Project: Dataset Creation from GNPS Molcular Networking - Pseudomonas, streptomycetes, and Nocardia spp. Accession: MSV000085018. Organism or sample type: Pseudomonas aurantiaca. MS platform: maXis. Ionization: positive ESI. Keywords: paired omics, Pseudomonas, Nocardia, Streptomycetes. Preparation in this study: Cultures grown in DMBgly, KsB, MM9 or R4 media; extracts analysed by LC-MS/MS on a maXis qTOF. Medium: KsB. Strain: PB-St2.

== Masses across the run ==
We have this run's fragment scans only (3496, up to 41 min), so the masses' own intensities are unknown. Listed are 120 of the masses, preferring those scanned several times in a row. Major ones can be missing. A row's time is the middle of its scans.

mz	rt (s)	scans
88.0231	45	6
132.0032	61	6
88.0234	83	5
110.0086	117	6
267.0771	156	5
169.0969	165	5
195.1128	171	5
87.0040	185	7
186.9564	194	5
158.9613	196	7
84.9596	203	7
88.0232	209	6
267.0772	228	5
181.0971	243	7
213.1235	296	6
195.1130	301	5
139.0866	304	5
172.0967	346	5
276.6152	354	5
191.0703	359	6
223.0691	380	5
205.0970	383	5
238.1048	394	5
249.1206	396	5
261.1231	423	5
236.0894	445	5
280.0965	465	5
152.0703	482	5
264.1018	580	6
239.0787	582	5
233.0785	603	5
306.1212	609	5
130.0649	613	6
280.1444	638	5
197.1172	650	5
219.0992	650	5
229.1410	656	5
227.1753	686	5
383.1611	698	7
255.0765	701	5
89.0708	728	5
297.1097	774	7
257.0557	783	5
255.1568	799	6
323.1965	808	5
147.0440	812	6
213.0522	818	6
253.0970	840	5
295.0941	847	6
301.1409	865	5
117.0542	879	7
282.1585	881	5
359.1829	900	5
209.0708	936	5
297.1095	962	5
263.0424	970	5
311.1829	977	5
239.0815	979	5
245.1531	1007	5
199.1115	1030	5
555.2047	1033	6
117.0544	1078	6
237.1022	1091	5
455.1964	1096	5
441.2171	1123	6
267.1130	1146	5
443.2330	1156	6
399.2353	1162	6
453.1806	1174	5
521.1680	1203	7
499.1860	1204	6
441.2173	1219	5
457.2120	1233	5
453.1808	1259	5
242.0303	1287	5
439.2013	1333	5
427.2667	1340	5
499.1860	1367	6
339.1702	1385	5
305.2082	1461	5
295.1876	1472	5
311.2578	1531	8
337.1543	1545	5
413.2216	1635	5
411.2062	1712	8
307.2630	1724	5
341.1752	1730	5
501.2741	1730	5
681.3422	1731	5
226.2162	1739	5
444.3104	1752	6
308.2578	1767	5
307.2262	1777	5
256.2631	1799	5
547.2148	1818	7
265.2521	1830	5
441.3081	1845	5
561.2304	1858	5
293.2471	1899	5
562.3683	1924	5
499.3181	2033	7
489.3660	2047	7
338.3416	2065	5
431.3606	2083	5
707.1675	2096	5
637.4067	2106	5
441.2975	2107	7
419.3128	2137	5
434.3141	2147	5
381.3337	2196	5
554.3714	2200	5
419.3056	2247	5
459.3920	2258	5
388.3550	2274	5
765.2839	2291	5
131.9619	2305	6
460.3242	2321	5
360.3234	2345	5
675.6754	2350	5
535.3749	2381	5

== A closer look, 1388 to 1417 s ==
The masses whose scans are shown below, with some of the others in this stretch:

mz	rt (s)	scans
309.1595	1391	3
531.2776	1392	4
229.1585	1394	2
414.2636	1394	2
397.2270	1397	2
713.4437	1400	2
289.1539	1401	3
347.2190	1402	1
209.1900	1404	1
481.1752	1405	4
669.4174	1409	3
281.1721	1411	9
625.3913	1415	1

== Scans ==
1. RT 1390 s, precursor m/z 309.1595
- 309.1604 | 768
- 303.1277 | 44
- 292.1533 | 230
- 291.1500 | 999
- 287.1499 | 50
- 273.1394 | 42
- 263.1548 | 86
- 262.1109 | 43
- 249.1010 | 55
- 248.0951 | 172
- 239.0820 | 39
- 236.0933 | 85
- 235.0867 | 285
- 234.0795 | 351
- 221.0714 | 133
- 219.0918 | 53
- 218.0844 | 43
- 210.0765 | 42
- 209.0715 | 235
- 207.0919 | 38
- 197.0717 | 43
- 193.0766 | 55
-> C19H21N2O2+; most likely C19H20N2O2 as [M+H]+. No structure assigned.
Peaks:
- 193.0766 C13H9N2+
- 197.0717 C12H9N2O+
- 209.0715 C13H9N2O+
- 219.0918 C15H11N2+ (loss of C4H10O2)
- 221.0714 C14H9N2O+ (loss of C5H12O)
- 234.0795 C15H10N2O+•
- 235.0867 C15H11N2O+ (loss of C4H10O)
- 248.0951 C16H12N2O+•
- 263.1548 C18H19N2+ (loss of CH2O2)
- 273.1394 C19H17N2+ (loss of 2 H2O)
- 291.1500 C19H19N2O+ (loss of H2O)
- 309.1604 precursor

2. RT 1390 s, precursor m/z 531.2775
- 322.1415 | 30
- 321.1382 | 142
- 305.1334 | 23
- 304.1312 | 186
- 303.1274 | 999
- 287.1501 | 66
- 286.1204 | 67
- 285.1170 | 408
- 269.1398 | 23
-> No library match. Formula candidates: C30H43O6S+, score 0.14.

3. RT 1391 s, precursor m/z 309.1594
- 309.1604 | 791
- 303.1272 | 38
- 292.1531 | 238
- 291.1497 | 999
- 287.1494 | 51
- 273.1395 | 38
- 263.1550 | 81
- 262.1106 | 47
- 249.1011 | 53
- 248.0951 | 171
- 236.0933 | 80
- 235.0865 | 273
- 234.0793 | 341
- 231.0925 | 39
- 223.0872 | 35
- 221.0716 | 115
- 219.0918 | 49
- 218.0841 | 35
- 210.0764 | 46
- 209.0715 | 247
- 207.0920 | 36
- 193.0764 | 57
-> C19H21N2O2+; most likely C19H20N2O2 as [M+H]+. No structure assigned.
Peaks:
- 193.0764 C13H9N2+
- 209.0715 C13H9N2O+
- 219.0918 C15H11N2+ (loss of C4H10O2)
- 221.0716 C14H9N2O+ (loss of C5H12O)
- 234.0793 C15H10N2O+•
- 235.0865 C15H11N2O+ (loss of C4H10O)
- 248.0951 C16H12N2O+•
- 263.1550 C18H19N2+ (loss of CH2O2)
- 291.1497 C19H19N2O+ (loss of H2O)
- 309.1604 precursor

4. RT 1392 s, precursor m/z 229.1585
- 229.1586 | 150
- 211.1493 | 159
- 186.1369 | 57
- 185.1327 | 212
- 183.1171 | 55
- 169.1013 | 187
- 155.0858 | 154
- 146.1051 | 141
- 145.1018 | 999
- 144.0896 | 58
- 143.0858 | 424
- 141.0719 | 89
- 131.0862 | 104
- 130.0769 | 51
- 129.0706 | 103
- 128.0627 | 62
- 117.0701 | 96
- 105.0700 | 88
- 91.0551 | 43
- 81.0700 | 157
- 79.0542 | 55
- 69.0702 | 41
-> The ion is C16H21O+.
Peaks:
- 69.0702 C5H9+
- 79.0542 C6H7+
- 81.0700 C6H9+
- 91.0551 C7H7+
- 105.0700 C8H9+
- 117.0701 C9H9+
- 129.0706 C10H9+
- 131.0862 C10H11+ (loss of C6H10O)
- 143.0858 C11H11+ (loss of C5H10O)
- 145.1018 C11H13+ (loss of C5H8O)
- 155.0858 C12H11+ (loss of C4H10O)
- 169.1013 C13H13+ (loss of C3H8O)
- 183.1171 C14H15+ (loss of C2H6O)
- 185.1327 C14H17+ (loss of C2H4O)
- 211.1493 C16H19+ (loss of H2O)
- 229.1586 precursor

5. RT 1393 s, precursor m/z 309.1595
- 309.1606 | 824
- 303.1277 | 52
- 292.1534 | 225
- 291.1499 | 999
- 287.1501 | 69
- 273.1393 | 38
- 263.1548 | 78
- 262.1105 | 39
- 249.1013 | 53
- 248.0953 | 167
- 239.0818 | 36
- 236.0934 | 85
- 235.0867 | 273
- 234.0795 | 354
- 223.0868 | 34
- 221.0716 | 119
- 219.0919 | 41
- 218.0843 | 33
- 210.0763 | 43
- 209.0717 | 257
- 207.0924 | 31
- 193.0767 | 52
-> C19H21N2O2+; most likely C19H20N2O2 as [M+H]+. No structure assigned.
Peaks:
- 193.0767 C13H9N2+
- 209.0717 C13H9N2O+
- 219.0919 C15H11N2+ (loss of C4H10O2)
- 221.0716 C14H9N2O+ (loss of C5H12O)
- 234.0795 C15H10N2O+•
- 235.0867 C15H11N2O+ (loss of C4H10O)
- 248.0953 C16H12N2O+•
- 263.1548 C18H19N2+ (loss of CH2O2)
- 291.1499 C19H19N2O+ (loss of H2O)
- 309.1606 precursor

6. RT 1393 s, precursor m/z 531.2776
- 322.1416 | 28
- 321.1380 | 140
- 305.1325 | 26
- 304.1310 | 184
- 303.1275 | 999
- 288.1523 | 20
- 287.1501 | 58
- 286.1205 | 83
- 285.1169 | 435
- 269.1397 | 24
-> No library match. Formula candidates: C30H43O6S+, score 0.10.

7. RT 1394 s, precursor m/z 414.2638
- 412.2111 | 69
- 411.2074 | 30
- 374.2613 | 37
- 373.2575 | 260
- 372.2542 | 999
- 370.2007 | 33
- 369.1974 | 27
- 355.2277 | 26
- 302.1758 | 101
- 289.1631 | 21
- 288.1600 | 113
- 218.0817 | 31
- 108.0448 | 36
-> C25H36NO4+; most likely C25H35NO4 as [M+H]+. No structure assigned.
Peaks:
- 288.1600 C17H22NO3+
- 302.1758 C18H24NO3+
- 372.2542 C23H34NO3+ (loss of C2H2O)

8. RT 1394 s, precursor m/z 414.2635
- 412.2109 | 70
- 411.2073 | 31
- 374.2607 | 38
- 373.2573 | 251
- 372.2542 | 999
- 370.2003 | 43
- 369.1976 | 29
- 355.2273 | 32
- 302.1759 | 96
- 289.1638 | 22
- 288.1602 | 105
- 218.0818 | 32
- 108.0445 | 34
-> C25H36NO4+; most likely C25H35NO4 as [M+H]+. No structure assigned.
Peaks:
- 288.1602 C17H22NO3+
- 302.1759 C18H24NO3+
- 372.2542 C23H34NO3+ (loss of C2H2O)

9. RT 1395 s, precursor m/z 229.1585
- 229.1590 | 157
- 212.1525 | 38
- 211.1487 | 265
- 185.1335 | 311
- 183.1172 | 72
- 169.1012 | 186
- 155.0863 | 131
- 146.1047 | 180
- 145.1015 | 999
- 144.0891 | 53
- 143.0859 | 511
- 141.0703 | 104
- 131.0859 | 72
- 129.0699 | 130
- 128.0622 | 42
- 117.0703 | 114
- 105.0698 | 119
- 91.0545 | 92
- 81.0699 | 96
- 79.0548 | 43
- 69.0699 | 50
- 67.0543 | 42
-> The ion is C16H21O+.
Peaks:
- 67.0543 C5H7+
- 69.0699 C5H9+
- 79.0548 C6H7+
- 81.0699 C6H9+
- 91.0545 C7H7+
- 105.0698 C8H9+
- 117.0703 C9H9+
- 129.0699 C10H9+
- 131.0859 C10H11+ (loss of C6H10O)
- 141.0703 C11H9+ (loss of C5H12O)
- 143.0859 C11H11+ (loss of C5H10O)
- 145.1015 C11H13+ (loss of C5H8O)
- 155.0863 C12H11+ (loss of C4H10O)
- 169.1012 C13H13+ (loss of C3H8O)
- 183.1172 C14H15+ (loss of C2H6O)
- 185.1335 C14H17+ (loss of C2H4O)
- 211.1487 C16H19+ (loss of H2O)
- 229.1590 precursor

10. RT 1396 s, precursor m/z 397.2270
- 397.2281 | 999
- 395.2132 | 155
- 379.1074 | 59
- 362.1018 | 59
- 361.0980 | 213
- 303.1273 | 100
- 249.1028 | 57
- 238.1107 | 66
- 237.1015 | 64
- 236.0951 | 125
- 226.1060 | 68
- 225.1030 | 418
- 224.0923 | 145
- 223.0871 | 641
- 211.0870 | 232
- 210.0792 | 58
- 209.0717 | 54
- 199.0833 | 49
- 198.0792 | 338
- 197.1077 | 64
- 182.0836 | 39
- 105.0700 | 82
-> The ion is C27H29N2O+.
Peaks:
- 105.0700 C8H9+
- 197.1077 C13H13N2+
- 198.0792 C12H10N2O+•
- 209.0717 C13H9N2O+
- 211.0870 C13H11N2O+
- 223.0871 C14H11N2O+
- 225.1030 C14H13N2O+
- 236.0951 C15H12N2O+•
- 238.1107 C15H14N2O+•
- 249.1028 C16H13N2O+
- 397.2281 precursor

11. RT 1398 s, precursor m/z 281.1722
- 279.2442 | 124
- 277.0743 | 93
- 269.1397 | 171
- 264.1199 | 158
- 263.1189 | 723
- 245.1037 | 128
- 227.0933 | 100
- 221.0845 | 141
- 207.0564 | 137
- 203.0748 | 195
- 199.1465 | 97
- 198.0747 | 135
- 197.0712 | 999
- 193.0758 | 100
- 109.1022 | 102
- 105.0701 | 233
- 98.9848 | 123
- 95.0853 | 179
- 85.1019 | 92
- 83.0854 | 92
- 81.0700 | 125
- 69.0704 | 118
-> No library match. No formula scored well. By mass alone: 95.0853 C7H11+, 85.1019 C6H13+, 83.0854 C6H11+, 81.0700 C6H9+, 69.0704 C5H9+.

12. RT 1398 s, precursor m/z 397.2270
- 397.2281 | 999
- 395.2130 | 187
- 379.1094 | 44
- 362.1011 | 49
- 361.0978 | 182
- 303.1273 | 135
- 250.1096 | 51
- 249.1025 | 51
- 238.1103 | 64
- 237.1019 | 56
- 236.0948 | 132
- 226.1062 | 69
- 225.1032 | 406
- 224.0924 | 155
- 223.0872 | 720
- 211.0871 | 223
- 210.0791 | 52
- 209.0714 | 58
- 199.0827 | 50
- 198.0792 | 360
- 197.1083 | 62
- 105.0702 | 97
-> The ion is C27H29N2O+.
Peaks:
- 105.0702 C8H9+
- 197.1083 C13H13N2+
- 198.0792 C12H10N2O+•
- 209.0714 C13H9N2O+
- 211.0871 C13H11N2O+
- 223.0872 C14H11N2O+
- 225.1032 C14H13N2O+
- 236.0948 C15H12N2O+•
- 237.1019 C15H13N2O+
- 249.1025 C16H13N2O+
- 397.2281 precursor

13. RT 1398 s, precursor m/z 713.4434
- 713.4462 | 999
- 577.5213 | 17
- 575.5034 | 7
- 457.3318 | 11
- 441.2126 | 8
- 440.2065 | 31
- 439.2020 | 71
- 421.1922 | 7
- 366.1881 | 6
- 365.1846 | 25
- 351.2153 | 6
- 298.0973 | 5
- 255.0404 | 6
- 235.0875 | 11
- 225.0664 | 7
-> The ion is C36H66NaO12+. This ion alone may not settle the call.

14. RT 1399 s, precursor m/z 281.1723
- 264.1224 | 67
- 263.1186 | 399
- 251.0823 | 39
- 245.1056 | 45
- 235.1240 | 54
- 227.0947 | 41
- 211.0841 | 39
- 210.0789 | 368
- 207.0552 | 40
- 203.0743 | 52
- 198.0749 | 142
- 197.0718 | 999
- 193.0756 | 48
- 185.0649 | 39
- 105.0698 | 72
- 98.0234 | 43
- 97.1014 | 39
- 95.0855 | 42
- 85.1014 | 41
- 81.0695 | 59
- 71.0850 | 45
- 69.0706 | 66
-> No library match. No formula scored well. By mass alone: 81.0695 C6H9+, 69.0706 C5H9+.

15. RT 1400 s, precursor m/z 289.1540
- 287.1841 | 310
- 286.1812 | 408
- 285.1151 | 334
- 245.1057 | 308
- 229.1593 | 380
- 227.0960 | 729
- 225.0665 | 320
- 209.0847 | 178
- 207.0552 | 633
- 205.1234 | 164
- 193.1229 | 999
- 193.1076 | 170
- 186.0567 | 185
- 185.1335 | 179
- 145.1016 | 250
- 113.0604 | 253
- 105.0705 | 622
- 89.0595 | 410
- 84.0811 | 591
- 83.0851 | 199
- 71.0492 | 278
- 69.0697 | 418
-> Ion formula probably C16H21N2O3+. A better scan would help confirm this.
Peaks:
- 69.0697 C5H9+
- 71.0492 C4H7O+
- 83.0851 C6H11+
- 84.0811 C5H10N+
- 105.0705 C8H9+
- 113.0604 C6H9O2+
- 145.1016 C11H13+
- 185.1335 C14H17+
- 193.1229 C12H17O2+ (loss of C4H4N2O)
- 205.1234 C13H17O2+ (loss of C3H4N2O)
- 209.0847 C14H11NO+•
- 245.1057 C14H15NO3+•

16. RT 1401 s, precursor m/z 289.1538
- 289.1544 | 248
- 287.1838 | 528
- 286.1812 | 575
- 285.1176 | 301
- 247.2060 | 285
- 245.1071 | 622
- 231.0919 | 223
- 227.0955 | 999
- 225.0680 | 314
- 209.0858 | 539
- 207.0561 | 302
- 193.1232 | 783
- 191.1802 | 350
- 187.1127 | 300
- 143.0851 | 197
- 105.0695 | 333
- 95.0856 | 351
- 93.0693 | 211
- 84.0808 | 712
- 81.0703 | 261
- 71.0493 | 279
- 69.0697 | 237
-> Ion formula probably C16H21N2O3+. A better scan would help confirm this.

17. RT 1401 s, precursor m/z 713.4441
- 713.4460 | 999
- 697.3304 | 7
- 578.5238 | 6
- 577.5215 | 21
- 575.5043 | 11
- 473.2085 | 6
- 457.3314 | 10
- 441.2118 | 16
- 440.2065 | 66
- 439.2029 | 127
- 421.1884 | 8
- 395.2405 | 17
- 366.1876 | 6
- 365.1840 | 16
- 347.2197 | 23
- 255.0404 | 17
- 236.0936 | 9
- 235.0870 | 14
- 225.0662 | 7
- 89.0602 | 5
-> Ion formula probably C36H66NaO12+. This ion alone may not settle the call.

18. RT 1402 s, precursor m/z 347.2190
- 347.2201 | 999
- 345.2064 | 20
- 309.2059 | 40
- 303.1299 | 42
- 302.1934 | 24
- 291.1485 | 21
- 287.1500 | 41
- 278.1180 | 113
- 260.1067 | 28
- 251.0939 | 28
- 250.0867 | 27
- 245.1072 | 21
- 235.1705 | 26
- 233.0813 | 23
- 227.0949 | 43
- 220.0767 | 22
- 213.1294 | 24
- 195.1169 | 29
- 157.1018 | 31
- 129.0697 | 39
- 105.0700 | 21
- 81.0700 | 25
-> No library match. No formula scored well. By mass alone: 129.0697 C10H9+, 105.0700 C8H9+, 81.0700 C6H9+.

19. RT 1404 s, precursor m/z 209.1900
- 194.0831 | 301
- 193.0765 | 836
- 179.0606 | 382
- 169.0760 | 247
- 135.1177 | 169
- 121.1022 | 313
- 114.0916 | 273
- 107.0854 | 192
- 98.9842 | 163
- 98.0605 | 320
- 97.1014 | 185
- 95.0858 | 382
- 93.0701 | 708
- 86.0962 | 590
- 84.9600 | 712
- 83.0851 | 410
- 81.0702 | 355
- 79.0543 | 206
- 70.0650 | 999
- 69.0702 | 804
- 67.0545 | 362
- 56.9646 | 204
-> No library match. No formula scored well. By mass alone: 135.1177 C10H15+, 107.0854 C8H11+, 97.1014 C7H13+, 95.0858 C7H11+, 93.0701 C7H9+, 83.0851 C6H11+, 81.0702 C6H9+, 79.0543 C6H7+, 69.0702 C5H9+, 67.0545 C5H7+.

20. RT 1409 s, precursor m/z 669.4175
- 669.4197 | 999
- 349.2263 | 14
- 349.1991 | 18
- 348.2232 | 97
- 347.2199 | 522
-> C34H62NaO11+; most likely C34H62O11 as [M+Na]+. No structure assigned. This ion alone may not settle the call.
Peaks:
- 347.2199 C19H32NaO4+
- 669.4197 precursor

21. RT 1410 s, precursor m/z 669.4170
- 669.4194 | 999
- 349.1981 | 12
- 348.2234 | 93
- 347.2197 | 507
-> C34H62NaO11+; most likely C34H62O11 as [M+Na]+. No structure assigned. This ion alone may not settle the call.
Peaks:
- 347.2197 C19H32NaO4+
- 669.4194 precursor

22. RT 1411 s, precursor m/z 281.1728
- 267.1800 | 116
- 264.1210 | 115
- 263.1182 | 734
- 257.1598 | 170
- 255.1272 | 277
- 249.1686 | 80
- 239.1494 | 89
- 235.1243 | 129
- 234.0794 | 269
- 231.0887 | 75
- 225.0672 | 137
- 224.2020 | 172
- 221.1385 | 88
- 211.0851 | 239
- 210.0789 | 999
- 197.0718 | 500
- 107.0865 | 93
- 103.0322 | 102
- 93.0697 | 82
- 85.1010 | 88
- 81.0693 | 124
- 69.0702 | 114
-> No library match. No formula scored well. By mass alone: 93.0697 C7H9+, 85.1010 C6H13+, 69.0702 C5H9+.

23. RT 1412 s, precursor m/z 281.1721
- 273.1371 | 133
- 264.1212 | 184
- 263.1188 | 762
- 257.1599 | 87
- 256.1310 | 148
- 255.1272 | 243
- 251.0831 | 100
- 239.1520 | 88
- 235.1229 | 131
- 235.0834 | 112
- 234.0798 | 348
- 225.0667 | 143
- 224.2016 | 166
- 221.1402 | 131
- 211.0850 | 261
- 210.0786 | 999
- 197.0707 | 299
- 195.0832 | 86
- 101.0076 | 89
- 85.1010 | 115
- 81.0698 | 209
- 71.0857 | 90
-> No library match. No formula scored well. By mass alone: 85.1010 C6H13+, 81.0698 C6H9+, 71.0857 C5H11+.

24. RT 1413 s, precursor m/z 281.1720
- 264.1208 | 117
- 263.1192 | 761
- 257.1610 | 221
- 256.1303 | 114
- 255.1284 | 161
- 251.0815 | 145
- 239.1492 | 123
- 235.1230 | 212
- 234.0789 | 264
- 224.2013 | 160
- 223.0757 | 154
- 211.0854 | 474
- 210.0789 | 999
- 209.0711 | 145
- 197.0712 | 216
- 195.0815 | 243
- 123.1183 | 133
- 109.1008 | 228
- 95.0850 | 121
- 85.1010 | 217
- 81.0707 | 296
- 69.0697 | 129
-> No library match. No formula scored well. By mass alone: 109.1008 C8H13+, 85.1010 C6H13+, 81.0707 C6H9+, 69.0697 C5H9+.

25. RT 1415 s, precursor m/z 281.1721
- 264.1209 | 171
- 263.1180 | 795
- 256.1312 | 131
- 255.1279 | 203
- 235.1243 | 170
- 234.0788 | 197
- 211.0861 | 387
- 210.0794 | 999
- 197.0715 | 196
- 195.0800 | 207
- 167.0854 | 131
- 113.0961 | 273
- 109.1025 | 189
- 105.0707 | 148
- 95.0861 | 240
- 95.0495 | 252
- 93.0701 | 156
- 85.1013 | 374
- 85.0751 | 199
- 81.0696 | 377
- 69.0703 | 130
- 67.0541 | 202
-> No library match. No formula scored well. By mass alone: 113.0961 C7H13O+, 95.0861 C7H11+, 85.1013 C6H13+, 81.0696 C6H9+, 69.0703 C5H9+, 67.0541 C5H7+.

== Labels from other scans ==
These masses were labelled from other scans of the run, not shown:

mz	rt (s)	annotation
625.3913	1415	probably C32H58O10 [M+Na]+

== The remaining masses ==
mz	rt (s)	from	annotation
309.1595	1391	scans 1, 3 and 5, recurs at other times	probably C19H20N2O2 [M+H]+ (perhaps background, or a peak's tail)
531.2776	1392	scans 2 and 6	unassigned
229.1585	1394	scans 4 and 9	C16H21O+
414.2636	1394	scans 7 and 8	probably C25H35NO4 [M+H]+
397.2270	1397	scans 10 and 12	C27H29N2O+
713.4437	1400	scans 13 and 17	probably C36H66NaO12+
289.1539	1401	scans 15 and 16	tentatively C16H21N2O3+
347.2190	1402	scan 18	unassigned
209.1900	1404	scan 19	unassigned
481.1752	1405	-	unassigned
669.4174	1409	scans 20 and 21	probably C34H62O11 [M+Na]+
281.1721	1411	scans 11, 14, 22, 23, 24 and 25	unassigned